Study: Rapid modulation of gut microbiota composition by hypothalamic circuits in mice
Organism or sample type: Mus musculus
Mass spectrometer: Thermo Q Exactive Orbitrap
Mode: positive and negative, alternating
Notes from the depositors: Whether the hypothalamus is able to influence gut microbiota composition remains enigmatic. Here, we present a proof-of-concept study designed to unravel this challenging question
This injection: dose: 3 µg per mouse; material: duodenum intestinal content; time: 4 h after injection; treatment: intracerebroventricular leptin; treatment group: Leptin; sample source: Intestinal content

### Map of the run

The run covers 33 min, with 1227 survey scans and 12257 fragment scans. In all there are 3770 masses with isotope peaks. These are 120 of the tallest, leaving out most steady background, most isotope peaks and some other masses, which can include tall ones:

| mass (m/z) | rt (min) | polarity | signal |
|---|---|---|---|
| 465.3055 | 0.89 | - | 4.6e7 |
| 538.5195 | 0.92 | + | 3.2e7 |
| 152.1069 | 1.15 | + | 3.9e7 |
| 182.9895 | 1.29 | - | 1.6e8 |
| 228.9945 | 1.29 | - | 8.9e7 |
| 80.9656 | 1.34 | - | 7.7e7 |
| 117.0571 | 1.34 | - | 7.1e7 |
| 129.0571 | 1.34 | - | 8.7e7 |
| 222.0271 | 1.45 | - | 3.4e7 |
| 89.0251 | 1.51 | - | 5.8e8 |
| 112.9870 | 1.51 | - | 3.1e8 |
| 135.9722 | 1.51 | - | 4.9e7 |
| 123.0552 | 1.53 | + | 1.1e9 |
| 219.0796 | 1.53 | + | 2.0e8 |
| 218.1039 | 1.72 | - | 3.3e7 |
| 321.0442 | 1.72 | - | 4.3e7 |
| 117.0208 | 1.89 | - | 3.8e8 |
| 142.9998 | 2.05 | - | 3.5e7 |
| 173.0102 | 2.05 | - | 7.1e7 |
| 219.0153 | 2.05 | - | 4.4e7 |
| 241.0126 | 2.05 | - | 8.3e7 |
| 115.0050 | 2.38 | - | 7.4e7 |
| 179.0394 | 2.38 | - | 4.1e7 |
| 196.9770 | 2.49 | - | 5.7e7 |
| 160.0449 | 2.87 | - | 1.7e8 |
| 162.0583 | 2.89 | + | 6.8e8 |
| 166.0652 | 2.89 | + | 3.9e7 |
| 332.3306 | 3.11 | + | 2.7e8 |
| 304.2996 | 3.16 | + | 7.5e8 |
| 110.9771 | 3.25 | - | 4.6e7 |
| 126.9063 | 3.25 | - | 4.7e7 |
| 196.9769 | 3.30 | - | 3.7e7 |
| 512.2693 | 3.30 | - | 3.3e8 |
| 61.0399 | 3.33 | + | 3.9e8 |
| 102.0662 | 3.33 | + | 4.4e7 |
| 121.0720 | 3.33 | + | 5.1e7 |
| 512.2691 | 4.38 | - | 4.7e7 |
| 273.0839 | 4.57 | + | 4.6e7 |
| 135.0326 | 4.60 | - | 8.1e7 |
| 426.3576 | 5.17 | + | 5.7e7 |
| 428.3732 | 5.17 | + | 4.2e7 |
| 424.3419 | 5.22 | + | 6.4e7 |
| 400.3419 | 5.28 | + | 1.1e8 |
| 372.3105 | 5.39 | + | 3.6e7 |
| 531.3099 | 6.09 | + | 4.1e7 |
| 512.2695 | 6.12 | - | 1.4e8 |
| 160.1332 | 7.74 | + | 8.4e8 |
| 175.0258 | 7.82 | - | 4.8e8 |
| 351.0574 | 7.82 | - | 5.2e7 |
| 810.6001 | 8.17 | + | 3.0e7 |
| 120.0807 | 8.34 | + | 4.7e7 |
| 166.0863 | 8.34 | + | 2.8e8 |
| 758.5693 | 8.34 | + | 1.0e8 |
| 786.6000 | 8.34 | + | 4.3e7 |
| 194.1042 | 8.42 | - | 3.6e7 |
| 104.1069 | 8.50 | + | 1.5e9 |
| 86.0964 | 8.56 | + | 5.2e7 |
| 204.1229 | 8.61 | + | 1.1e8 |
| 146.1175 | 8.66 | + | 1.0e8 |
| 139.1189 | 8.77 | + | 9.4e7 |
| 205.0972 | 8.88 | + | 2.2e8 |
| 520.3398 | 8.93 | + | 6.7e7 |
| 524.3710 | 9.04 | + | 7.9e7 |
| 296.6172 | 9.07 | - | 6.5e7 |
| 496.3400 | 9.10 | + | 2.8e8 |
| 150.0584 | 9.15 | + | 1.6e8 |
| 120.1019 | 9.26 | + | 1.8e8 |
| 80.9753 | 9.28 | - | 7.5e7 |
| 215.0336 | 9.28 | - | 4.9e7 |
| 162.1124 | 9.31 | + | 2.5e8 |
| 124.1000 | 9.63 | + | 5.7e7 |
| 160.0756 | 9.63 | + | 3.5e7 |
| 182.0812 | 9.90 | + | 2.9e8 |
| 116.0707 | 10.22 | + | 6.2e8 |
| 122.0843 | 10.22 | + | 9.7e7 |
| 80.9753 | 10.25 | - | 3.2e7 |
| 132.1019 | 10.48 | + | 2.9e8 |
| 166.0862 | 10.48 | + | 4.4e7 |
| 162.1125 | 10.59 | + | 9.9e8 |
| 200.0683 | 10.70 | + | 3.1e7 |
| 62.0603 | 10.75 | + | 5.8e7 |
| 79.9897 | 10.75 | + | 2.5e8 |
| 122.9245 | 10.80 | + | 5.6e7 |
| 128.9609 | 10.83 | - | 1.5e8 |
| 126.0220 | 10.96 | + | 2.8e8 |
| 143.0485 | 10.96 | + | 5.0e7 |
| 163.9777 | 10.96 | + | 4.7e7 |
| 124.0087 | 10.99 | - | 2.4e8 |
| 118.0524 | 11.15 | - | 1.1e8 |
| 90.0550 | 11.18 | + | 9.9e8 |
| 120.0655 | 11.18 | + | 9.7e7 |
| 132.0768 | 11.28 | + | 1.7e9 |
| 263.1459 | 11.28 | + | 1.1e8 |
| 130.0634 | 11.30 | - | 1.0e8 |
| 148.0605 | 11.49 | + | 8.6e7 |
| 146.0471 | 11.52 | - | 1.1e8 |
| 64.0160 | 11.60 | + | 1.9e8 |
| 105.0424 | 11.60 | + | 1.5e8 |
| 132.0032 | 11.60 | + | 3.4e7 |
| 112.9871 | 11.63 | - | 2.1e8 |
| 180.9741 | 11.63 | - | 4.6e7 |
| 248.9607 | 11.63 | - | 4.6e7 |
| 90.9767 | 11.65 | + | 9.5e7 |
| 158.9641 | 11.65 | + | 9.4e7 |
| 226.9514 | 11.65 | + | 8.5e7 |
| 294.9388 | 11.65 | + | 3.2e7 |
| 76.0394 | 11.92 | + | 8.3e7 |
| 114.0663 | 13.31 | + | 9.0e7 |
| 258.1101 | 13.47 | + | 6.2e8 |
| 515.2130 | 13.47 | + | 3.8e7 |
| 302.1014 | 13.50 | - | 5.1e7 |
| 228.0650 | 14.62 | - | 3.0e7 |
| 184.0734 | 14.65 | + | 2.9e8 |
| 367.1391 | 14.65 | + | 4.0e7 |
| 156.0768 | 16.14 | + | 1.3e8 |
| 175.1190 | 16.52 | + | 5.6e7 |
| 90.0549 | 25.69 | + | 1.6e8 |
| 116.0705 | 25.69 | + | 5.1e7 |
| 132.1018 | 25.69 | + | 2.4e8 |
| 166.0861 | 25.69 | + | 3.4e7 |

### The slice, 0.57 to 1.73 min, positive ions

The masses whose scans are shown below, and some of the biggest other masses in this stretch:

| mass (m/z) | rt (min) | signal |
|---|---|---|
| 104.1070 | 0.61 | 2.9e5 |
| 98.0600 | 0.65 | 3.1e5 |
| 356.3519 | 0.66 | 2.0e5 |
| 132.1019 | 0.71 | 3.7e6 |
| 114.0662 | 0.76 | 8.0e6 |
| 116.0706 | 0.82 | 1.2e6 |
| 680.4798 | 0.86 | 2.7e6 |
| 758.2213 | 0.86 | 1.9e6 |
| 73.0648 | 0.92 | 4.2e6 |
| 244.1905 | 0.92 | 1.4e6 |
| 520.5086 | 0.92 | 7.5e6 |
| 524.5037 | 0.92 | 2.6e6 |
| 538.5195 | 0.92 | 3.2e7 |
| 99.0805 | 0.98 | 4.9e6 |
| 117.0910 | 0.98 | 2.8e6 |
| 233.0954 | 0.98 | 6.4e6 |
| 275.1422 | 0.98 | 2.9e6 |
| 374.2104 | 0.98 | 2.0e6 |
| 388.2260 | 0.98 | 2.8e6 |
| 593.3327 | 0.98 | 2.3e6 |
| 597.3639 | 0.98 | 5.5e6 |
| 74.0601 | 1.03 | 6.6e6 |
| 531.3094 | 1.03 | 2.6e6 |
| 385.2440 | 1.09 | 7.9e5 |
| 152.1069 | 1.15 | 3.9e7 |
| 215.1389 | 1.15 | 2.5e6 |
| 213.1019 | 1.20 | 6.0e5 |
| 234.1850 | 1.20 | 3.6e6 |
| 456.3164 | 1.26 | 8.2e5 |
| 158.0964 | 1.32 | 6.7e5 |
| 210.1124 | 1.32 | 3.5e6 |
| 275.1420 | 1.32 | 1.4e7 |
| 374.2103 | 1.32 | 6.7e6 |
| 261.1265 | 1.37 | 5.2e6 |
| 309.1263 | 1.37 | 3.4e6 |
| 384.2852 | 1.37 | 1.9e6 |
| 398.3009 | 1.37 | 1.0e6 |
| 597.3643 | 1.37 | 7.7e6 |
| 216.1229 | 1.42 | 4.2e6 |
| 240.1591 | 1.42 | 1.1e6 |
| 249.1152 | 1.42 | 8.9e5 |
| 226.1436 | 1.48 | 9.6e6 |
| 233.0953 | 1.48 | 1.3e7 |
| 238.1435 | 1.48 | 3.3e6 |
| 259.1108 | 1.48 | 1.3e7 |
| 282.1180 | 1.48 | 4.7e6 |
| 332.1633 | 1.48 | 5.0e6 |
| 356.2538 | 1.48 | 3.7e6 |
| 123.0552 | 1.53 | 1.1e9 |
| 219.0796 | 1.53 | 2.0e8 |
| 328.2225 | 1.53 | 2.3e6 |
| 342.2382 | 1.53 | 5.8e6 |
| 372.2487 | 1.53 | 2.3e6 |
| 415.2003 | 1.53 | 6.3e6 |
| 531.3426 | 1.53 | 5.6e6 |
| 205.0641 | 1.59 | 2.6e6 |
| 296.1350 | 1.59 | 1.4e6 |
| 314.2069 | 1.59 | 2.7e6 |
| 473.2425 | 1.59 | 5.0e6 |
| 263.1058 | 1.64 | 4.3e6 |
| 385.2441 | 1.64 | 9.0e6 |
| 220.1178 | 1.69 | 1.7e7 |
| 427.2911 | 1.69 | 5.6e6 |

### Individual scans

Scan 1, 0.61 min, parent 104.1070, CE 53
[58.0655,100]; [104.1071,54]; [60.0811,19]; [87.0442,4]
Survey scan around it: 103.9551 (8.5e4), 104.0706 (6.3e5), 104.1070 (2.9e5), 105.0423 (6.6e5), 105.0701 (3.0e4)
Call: Ion formula C5H14NO+; adduct and structure open.
Peak assignments:
58.0655 = C3H8N+ (C2H6O lost)
60.0811 = C3H10N+ (C2H4O lost)
104.1071 = precursor

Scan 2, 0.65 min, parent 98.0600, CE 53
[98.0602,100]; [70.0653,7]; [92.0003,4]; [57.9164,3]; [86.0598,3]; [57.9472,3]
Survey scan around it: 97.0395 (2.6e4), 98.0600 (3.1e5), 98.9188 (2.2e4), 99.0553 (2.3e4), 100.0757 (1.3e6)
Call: Ion formula C5H8NO+; adduct and structure open.
Candidates for C5H9NO2 [M+H-H2O]+, with the chance of each:
Proline, O=C(O)C1CCCN1 11%
other 89%
Peak assignments:
70.0653 = C4H8N+ (CO lost)
98.0602 = precursor

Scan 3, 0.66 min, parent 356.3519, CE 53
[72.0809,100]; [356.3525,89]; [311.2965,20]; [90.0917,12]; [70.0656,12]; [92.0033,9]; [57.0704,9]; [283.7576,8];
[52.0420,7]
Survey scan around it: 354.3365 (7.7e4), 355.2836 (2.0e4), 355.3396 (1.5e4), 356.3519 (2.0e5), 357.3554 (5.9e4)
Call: Ion C22H46NO2+, likely [M+H]+ of C22H45NO2; structure open. Likely class: Fatty Acyls.
Candidates for C22H45NO2 [M+H]+, with the chance of each:
2-(dimethylamino)ethyl octadecanoate, CCCCCCCCCCCCCCCCCC(=O)OCCN(C)C 28%
1-(dimethylamino)ethyl octadecanoate, CCCCCCCCCCCCCCCCCC(=O)OC(C)N(C)C 4%
other 68%
Peak assignments:
57.0704 = C4H9+
70.0656 = C4H8N+
72.0809 = C4H10N+
90.0917 = C4H12NO+
356.3525 = precursor

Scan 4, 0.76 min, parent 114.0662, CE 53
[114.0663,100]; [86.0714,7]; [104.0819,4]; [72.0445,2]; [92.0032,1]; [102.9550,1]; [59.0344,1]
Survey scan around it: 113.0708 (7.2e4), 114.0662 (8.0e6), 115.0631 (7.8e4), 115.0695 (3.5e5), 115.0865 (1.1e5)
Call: Ion formula C4H8N3O+; adduct and structure open.
Candidates, with the chance of each:
Creatinine, Cn1cc(O)nc1N as [M+H]+ 14%
Creatine, CN(CC(=O)O)C(=N)N as [M+H-H2O]+ 12%
other 74%
Peak assignments:
72.0445 = C3H6NO+ (CH2N2 lost)
86.0714 = C3H8N3+ (CO lost)
114.0663 = precursor

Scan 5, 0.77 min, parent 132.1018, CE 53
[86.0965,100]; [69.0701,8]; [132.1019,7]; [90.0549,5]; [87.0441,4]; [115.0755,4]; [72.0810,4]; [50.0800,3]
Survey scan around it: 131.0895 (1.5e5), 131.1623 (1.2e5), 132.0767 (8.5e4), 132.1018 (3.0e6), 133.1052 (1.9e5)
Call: Ion C6H14NO2+, likely [M+H]+ of C6H13NO2; structure open. Likely class: Carboxylic acids and derivatives.
Candidates for C6H13NO2 [M+H]+, with the chance of each:
2-(propylamino)propanoic acid, CCCNC(C)C(=O)O 10%
Leucine, CC(C)CC(N)C(=O)O 9%
other 81%
Peak assignments:
69.0701 = C5H9+ (CH5NO2 lost)
86.0965 = C5H12N+ (CH2O2 lost)
87.0441 = C4H7O2+ (C2H7N lost)
90.0549 = C3H8NO2+ (C3H6 lost)
115.0755 = C6H11O2+ (NH3 lost)
132.1019 = precursor

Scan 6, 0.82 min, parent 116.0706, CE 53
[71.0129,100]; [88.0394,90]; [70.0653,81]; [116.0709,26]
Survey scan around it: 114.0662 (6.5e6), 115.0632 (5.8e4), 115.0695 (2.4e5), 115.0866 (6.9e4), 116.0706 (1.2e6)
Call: Ion C5H10NO2+, likely [M+H]+ of C5H9NO2; structure open.
Peak assignments:
70.0653 = C4H8N+ (CH2O2 lost)
71.0129 = C3H3O2+ (C2H7N lost)
88.0394 = C3H6NO2+ (C2H4 lost)
116.0709 = precursor

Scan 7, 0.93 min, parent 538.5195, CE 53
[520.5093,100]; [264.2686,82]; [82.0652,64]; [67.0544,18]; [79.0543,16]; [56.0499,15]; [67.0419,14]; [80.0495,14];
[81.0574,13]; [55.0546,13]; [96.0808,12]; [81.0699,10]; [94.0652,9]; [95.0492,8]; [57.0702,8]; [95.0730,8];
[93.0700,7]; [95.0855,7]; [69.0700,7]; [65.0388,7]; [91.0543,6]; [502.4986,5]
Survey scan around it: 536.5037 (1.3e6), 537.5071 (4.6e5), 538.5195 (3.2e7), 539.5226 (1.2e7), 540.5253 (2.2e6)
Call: ceramide; Cer 18:1;O2/16:0; C34H67NO3; [M+H]+.
Peak assignments:
55.0546 = C4H7+
56.0499 = C3H6N+
57.0702 = C4H9+
65.0388 = C5H5+
67.0544 = C5H7+
69.0700 = C5H9+
79.0543 = C6H7+
80.0495 = C5H6N+
81.0699 = C6H9+
82.0652 = C5H8N+
91.0543 = C7H7+
93.0700 = C7H9+
94.0652 = C6H8N+
95.0492 = C6H7O+
95.0855 = C7H11+
96.0808 = C6H10N+
264.2686 = C18H34N+
502.4986 = C34H64NO+ (2 H2O lost)
520.5093 = C34H66NO2+ (H2O lost)

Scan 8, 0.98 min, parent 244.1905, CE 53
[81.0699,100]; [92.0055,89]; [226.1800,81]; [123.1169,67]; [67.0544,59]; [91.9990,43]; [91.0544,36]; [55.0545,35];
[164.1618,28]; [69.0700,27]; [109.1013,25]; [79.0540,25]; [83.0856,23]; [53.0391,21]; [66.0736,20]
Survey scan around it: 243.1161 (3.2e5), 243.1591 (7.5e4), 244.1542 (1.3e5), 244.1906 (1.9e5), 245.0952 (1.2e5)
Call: Ion formula C13H26NO3+; adduct and structure open.
Peak assignments:
53.0391 = C4H5+ (C9H21NO3 lost)
55.0545 = C4H7+ (C9H19NO3 lost)
67.0544 = C5H7+ (C8H19NO3 lost)
69.0700 = C5H9+ (C8H17NO3 lost)
79.0540 = C6H7+
81.0699 = C6H9+ (C7H17NO3 lost)
83.0856 = C6H11+ (C7H15NO3 lost)
91.0544 = C7H7+
109.1013 = C8H13+ (C5H13NO3 lost)
123.1169 = C9H15+ (C4H11NO3 lost)
226.1800 = C13H24NO2+ (H2O lost)

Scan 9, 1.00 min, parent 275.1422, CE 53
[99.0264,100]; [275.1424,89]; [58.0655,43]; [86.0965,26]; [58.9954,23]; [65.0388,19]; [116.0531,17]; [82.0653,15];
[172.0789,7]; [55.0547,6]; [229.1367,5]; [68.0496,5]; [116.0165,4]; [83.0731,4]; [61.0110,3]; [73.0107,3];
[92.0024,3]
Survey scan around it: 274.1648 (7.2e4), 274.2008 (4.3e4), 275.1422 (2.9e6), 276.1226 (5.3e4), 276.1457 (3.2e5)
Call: Ion C12H23N2O3S+, likely [M+H]+ of C12H22N2O3S; structure open.
Candidates for C12H22N2O3S [M+H]+, with the chance of each:
CCC(C)C(NC(=O)C1CSC(C)(C)N1)C(=O)O (in silico) 12%
CC(C)CC(NC(=O)C1CSC(C)(C)N1)C(=O)O (in silico) 6%
other 82%
Peak assignments:
55.0547 = C4H7+
58.0655 = C3H8N+
58.9954 = C2H3S+
65.0388 = C5H5+
68.0496 = C4H6N+
82.0653 = C5H8N+ (C7H15NO3S lost)
86.0965 = C5H12N+ (C7H11NO3S lost)
99.0264 = C5H7S+ (C7H16N2O3 lost)
116.0165 = C4H6NOS+ (C8H17NO2 lost)
116.0531 = C5H10NS+ (C7H13NO3 lost)
172.0789 = C8H14NOS+ (C4H9NO2 lost)
229.1367 = C11H21N2OS+ (CH2O2 lost)
275.1424 = precursor

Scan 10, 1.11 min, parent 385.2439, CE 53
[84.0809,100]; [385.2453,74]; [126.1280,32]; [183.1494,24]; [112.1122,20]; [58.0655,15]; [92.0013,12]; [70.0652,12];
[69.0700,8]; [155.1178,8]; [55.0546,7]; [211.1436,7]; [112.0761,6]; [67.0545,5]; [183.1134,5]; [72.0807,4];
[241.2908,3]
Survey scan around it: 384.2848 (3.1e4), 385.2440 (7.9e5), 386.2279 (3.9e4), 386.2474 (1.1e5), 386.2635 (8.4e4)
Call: Fragments with one fitting formula: 155.1178 C8H15N2O+, 126.1280 C8H16N+, 112.1122 C7H14N+, 112.0761 C6H10NO+, 84.0809 C5H10N+, 70.0652 C4H8N+, 69.0700 C5H9+, 58.0655 C3H8N+, 55.0546 C4H7+. Tentative formulas, best first: C18H33N4O5+, score 0.24. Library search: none.

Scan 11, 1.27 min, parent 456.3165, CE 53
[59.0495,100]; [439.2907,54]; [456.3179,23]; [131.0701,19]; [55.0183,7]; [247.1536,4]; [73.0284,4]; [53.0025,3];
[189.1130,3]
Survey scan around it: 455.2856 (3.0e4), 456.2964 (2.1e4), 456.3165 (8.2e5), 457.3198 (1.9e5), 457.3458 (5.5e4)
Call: Ion formula probably C21H46NO9+.
Candidates for C21H42O9 [M+NH4]+, with the chance of each:
CC(O)COC(C)COC(C)COC(C)COC(C)COC(C)COCCC(=O)O 7%
CCCCOCCOCCOCCOCCOCCOCCOCCC(=O)OCC 4%
other 89%
Peak assignments:
55.0183 = C3H3O+
59.0495 = C3H7O+
131.0701 = C6H11O3+
439.2907 = C21H43O9+ (NH3 lost)
456.3179 = precursor

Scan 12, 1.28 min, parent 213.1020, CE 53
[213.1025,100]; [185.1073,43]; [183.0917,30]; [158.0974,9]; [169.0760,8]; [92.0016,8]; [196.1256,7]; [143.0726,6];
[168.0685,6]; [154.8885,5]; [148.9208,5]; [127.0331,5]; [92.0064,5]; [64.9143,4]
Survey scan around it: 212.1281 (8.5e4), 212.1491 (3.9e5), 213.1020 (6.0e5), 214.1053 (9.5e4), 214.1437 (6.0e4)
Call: Ion formula C13H13N2O+; adduct and structure open.
Peak assignments:
143.0726 = C10H9N+•
158.0974 = C11H12N+ (C2HNO lost)
168.0685 = C11H8N2+•
169.0760 = C11H9N2+ (C2H4O lost)
183.0917 = C12H11N2+ (CH2O lost)
185.1073 = C12H13N2+ (CO lost)
213.1025 = precursor

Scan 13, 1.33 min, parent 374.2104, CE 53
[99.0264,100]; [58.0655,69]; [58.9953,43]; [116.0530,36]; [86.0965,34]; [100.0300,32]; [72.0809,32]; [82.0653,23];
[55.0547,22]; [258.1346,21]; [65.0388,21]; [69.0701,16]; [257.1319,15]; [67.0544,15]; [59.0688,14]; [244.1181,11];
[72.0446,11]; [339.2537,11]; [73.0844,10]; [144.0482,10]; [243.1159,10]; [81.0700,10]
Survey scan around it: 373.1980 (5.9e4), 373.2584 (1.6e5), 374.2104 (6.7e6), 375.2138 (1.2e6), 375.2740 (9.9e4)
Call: Fragments with one fitting formula: 86.0965 C5H12N+, 82.0653 C5H8N+, 81.0700 C6H9+, 72.0809 C4H10N+, 72.0446 C3H6NO+, 69.0701 C5H9+, 67.0544 C5H7+, 65.0388 C5H5+, 58.0655 C3H8N+, 55.0547 C4H7+. Tentative formulas, best first: C17H32N3O4S+, score 0.50. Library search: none.

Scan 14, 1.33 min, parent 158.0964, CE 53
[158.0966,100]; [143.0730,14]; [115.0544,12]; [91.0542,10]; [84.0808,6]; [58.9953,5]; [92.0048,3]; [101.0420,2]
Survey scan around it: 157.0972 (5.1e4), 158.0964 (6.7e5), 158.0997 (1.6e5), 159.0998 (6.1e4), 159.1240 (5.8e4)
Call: Ion formula C11H12N+; adduct and structure open.
Peak assignments:
91.0542 = C7H7+ (C4H5N lost)
115.0544 = C9H7+ (C2H5N lost)
143.0730 = C10H9N+•
158.0966 = precursor

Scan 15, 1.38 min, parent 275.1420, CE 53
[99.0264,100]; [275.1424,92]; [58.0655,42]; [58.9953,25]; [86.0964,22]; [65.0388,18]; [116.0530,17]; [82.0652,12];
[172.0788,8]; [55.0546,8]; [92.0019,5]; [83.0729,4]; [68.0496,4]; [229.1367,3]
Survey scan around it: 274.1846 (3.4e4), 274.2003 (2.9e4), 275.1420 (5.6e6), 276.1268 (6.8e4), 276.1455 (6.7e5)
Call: Ion C12H23N2O3S+, likely [M+H]+ of C12H22N2O3S; structure open. Likely class: Carboxylic acids and derivatives.
Candidates for C12H22N2O3S [M+H]+, with the chance of each:
CCC(C)C(NC(=O)C1CSC(C)(C)N1)C(=O)O (in silico) 12%
CC(C)CC(NC(=O)C1CSC(C)(C)N1)C(=O)O (in silico) 6%
other 82%
Peak assignments:
55.0546 = C4H7+
58.0655 = C3H8N+
58.9953 = C2H3S+
65.0388 = C5H5+
68.0496 = C4H6N+
82.0652 = C5H8N+ (C7H15NO3S lost)
86.0964 = C5H12N+ (C7H11NO3S lost)
99.0264 = C5H7S+ (C7H16N2O3 lost)
116.0530 = C5H10NS+ (C7H13NO3 lost)
172.0788 = C8H14NOS+ (C4H9NO2 lost)
275.1424 = precursor

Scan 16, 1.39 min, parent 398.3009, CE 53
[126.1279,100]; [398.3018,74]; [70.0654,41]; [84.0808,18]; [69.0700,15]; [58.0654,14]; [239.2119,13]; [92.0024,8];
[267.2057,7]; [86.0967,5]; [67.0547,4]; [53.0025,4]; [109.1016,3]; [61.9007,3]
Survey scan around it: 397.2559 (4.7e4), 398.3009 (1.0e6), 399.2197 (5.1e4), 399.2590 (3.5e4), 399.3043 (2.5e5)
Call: Tentative formulas, best first: C21H40N3O4+, score 0.77. The first would be C21H39N3O4 as [M+H]+. If C21H40N3O4+: assigned product ions: 239.2119 C14H27N2O+, 126.1279 C8H16N+, 86.0967 C5H12N+, 84.0808 C5H10N+, 70.0654 C4H8N+, 69.0700 C5H9+, 67.0547 C5H7+, 58.0654 C3H8N+. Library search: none.

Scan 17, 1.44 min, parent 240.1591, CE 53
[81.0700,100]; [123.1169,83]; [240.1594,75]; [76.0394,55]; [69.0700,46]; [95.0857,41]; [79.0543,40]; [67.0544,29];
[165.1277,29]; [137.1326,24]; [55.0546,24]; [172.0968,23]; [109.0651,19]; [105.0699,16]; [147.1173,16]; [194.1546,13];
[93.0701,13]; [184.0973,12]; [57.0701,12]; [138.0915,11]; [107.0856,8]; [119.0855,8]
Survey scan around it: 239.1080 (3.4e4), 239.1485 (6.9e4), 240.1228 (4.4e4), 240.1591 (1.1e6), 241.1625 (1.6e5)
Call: Ion C13H22NO3+, likely [M+H]+ of C13H21NO3; structure open. Likely class: Carboxylic acids and derivatives.
Candidates for C13H21NO3 [M+H]+, with the chance of each:
CC(C)=CCCC(C)=CCC(=O)NCC(=O)O (in silico) 10%
C=C(C)C(CC=C(C)C)CC(=O)NCC(=O)O (in silico) 4%
other 86%
Peak assignments:
55.0546 = C4H7+ (C9H15NO3 lost)
57.0701 = C4H9+ (C9H13NO3 lost)
67.0544 = C5H7+ (C8H15NO3 lost)
69.0700 = C5H9+ (C8H13NO3 lost)
76.0394 = C2H6NO2+ (C11H16O lost)
79.0543 = C6H7+ (C7H15NO3 lost)
81.0700 = C6H9+ (C7H13NO3 lost)
93.0701 = C7H9+ (C6H13NO3 lost)
95.0857 = C7H11+ (C6H11NO3 lost)
105.0699 = C8H9+ (C5H13NO3 lost)
107.0856 = C8H11+ (C5H11NO3 lost)
109.0651 = C7H9O+ (C6H13NO2 lost)
119.0855 = C9H11+ (C4H11NO3 lost)
123.1169 = C9H15+ (C4H7NO3 lost)
137.1326 = C10H17+ (C3H5NO3 lost)
138.0915 = C8H12NO+ (C5H10O2 lost)
147.1173 = C11H15+ (C2H7NO3 lost)
165.1277 = C11H17O+ (C2H5NO2 lost)
172.0968 = C8H14NO3+ (C5H8 lost)
184.0973 = C9H14NO3+ (C4H8 lost)
194.1546 = C12H20NO+ (CH2O2 lost)
240.1594 = precursor

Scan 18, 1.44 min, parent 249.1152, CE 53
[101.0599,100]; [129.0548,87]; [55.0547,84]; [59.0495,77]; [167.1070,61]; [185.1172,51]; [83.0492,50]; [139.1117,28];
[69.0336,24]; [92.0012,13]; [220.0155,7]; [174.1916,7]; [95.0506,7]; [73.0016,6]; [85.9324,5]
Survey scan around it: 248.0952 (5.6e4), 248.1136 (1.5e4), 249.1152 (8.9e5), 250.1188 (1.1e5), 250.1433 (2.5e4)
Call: Tentative formulas, best first: C11H21O4S+, score 0.86. The first would be C11H20O4S as [M+H]+. If C11H21O4S+: assigned product ions: 185.1172 C10H17O3+, 167.1070 C10H15O2+, 139.1117 C9H15O+, 129.0548 C6H9O3+, 101.0599 C5H9O2+, 83.0492 C5H7O+, 69.0336 C4H5O+, 59.0495 C3H7O+, 55.0547 C4H7+. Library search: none.

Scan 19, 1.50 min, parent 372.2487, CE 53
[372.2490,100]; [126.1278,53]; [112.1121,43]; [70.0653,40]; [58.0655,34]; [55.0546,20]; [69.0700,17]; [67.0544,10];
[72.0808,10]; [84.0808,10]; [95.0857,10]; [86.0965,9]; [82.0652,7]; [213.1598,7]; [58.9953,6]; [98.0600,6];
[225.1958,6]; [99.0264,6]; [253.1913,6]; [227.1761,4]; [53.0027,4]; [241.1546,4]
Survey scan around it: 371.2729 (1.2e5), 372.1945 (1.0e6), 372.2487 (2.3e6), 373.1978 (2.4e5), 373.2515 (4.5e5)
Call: Tentative formulas, best first: C18H34N3O5+, score 0.89. The first would be C18H33N3O5 as [M+H]+. If C18H34N3O5+: assigned product ions: 253.1913 C14H25N2O2+, 241.1546 C12H21N2O3+, 227.1761 C12H23N2O2+, 225.1958 C13H25N2O+, 213.1598 C11H21N2O2+, 126.1278 C8H16N+, 112.1121 C7H14N+, 98.0600 C5H8NO+, 95.0857 C7H11+, 86.0965 C5H12N+, 84.0808 C5H10N+, 82.0652 C5H8N+, 72.0808 C4H10N+, 70.0653 C4H8N+, 69.0700 C5H9+, 67.0544 C5H7+, 58.0655 C3H8N+, 55.0546 C4H7+, 53.0027 C3HO+. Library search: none.

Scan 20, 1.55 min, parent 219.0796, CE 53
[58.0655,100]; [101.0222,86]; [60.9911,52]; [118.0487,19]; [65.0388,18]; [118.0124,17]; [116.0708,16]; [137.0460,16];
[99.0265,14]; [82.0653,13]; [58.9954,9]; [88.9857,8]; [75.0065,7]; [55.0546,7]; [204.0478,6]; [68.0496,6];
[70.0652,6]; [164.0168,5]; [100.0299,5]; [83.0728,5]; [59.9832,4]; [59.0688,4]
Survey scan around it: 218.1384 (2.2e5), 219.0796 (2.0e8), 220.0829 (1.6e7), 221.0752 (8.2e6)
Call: Ion C8H15N2O3S+, likely [M+H]+ of C8H14N2O3S; structure open.

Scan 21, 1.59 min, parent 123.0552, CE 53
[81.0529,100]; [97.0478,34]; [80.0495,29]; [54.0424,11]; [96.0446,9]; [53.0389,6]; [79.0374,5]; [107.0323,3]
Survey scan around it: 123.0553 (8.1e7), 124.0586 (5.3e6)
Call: Ion formula C6H7N2O+; adduct and structure open. Much of the strong signal is not assigned to this ion.

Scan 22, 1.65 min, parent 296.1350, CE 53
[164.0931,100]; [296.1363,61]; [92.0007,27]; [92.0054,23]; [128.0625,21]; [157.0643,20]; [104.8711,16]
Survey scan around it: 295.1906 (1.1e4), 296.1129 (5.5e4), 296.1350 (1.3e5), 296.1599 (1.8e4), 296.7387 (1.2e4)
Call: Likely N6,N6-Dimethyladenosine, CN(C)c1ncnc2c1ncn2C1OC(CO)C(O)C1O (C12H17N5O4, [M+H]+). A better scan would help confirm this.
Candidates for C12H17N5O4 [M+H]+, with the chance of each:
N6,N6-Dimethyladenosine, CN(C)c1ncnc2c1ncn2C1OC(CO)C(O)C1O 71%
other 29%
Peak assignments:
92.0007 = C4N2O+•
164.0931 = C7H10N5+ (piece *n1cnc2c(N(C)C)ncnc21)
296.1363 = precursor

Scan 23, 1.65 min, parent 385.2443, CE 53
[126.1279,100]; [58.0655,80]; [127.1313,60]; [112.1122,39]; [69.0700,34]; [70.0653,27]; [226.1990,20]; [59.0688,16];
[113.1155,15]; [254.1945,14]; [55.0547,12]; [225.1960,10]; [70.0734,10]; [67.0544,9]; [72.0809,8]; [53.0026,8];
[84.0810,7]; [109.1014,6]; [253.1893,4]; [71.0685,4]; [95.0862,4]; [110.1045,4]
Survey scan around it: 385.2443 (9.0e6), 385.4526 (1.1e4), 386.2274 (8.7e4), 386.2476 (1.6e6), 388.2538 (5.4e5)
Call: Fragments with one fitting formula: 126.1279 C8H16N+, 112.1122 C7H14N+, 109.1014 C8H13+, 84.0810 C5H10N+, 72.0809 C4H10N+, 70.0653 C4H8N+, 69.0700 C5H9+, 67.0544 C5H7+, 58.0655 C3H8N+, 55.0547 C4H7+. No formula scored well. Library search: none.

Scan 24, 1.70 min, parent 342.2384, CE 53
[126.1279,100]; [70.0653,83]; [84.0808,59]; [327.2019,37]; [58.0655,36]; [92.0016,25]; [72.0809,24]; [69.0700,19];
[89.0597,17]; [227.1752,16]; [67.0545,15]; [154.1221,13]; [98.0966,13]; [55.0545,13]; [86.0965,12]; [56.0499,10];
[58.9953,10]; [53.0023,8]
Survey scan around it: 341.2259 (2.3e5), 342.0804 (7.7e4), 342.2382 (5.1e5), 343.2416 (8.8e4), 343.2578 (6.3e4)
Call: Ion formula probably C17H32N3O4+. This spectrum alone may not be enough to confirm it.
Peak assignments:
53.0023 = C3HO+
55.0545 = C4H7+
56.0499 = C3H6N+
58.0655 = C3H8N+
67.0545 = C5H7+
69.0700 = C5H9+
70.0653 = C4H8N+
72.0809 = C4H10N+
84.0808 = C5H10N+
86.0965 = C5H12N+
92.0016 = C4N2O+•
98.0966 = C6H12N+
126.1279 = C8H16N+
154.1221 = C9H16NO+ (C8H16N2O3 lost)
227.1752 = C12H23N2O2+ (C5H9NO2 lost)

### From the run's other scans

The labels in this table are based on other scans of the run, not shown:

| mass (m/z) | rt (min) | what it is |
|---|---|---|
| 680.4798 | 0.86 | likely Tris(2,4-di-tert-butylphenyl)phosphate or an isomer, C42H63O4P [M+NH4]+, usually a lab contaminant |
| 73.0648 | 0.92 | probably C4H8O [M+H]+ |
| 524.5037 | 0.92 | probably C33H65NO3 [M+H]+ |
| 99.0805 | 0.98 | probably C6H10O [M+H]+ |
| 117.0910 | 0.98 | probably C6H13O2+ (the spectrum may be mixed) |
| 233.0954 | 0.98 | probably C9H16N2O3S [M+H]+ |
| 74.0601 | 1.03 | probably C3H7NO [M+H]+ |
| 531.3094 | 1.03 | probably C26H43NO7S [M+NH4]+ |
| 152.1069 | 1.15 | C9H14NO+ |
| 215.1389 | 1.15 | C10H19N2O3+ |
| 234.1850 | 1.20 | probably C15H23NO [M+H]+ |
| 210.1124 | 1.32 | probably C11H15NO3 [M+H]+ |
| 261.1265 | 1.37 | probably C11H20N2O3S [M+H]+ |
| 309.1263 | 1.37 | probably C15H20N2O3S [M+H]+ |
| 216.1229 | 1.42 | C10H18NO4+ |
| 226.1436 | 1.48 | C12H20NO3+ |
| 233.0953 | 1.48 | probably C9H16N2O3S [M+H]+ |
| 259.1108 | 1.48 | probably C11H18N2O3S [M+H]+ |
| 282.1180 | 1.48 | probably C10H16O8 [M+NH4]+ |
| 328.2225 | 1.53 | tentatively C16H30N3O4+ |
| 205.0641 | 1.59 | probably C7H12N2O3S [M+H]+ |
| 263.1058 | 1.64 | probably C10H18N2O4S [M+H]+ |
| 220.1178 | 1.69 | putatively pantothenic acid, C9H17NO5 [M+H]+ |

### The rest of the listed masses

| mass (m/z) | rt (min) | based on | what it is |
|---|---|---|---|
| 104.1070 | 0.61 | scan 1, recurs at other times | C5H14NO+ (perhaps background, or a peak's tail) |
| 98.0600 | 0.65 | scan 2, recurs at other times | C5H8NO+ (perhaps background, or a peak's tail) |
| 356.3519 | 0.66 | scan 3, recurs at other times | probably C22H45NO2 [M+H]+ (perhaps background, or a peak's tail) |
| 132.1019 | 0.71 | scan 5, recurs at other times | probably C6H13NO2 [M+H]+ (perhaps background, or a peak's tail) |
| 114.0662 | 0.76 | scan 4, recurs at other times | C4H8N3O+ (perhaps background, or a peak's tail) |
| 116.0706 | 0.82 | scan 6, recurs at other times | probably C5H9NO2 [M+H]+ (perhaps background, or a peak's tail) |
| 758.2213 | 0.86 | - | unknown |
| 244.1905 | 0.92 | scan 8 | C13H26NO3+ |
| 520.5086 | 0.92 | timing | probably [M+H-H2O]+ of the molecule that gives 538.5195 (Cer 18:1;O2/16:0) |
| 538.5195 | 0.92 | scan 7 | Cer 18:1;O2/16:0, C34H67NO3 [M+H]+ |
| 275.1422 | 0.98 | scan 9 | probably C12H22N2O3S [M+H]+ |
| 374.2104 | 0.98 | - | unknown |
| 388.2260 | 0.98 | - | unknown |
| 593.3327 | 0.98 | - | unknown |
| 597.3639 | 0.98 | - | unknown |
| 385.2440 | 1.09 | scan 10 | unknown |
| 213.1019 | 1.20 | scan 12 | C13H13N2O+ |
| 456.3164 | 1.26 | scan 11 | tentatively C21H46NO9+ |
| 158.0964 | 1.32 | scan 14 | C11H12N+ |
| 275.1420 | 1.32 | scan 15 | probably C12H22N2O3S [M+H]+ |
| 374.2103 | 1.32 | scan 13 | unknown |
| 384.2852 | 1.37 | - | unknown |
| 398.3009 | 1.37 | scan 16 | unknown |
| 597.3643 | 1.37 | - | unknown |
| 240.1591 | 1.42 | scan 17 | probably C13H21NO3 [M+H]+ |
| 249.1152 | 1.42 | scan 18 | unknown |
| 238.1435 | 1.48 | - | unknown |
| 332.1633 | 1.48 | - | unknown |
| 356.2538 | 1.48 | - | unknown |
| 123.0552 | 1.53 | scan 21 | probably C6H7N2O+ (the spectrum may be mixed) |
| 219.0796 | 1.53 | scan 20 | probably C8H14N2O3S [M+H]+ |
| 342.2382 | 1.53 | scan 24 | tentatively C17H32N3O4+ |
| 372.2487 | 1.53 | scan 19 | unknown |
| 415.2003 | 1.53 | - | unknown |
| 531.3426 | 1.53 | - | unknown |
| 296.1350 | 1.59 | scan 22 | likely N6,N6-Dimethyladenosine, C12H17N5O4 [M+H]+ |
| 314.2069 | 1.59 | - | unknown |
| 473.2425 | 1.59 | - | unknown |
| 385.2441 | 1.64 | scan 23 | unknown |
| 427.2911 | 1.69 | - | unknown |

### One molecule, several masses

- At 0.92 min, 2 masses probably come from one molecule, Cer 18:1;O2/16:0 (C34H67NO3): 538.5195 [M+H]+ and 520.5086 [M+H-H2O]+.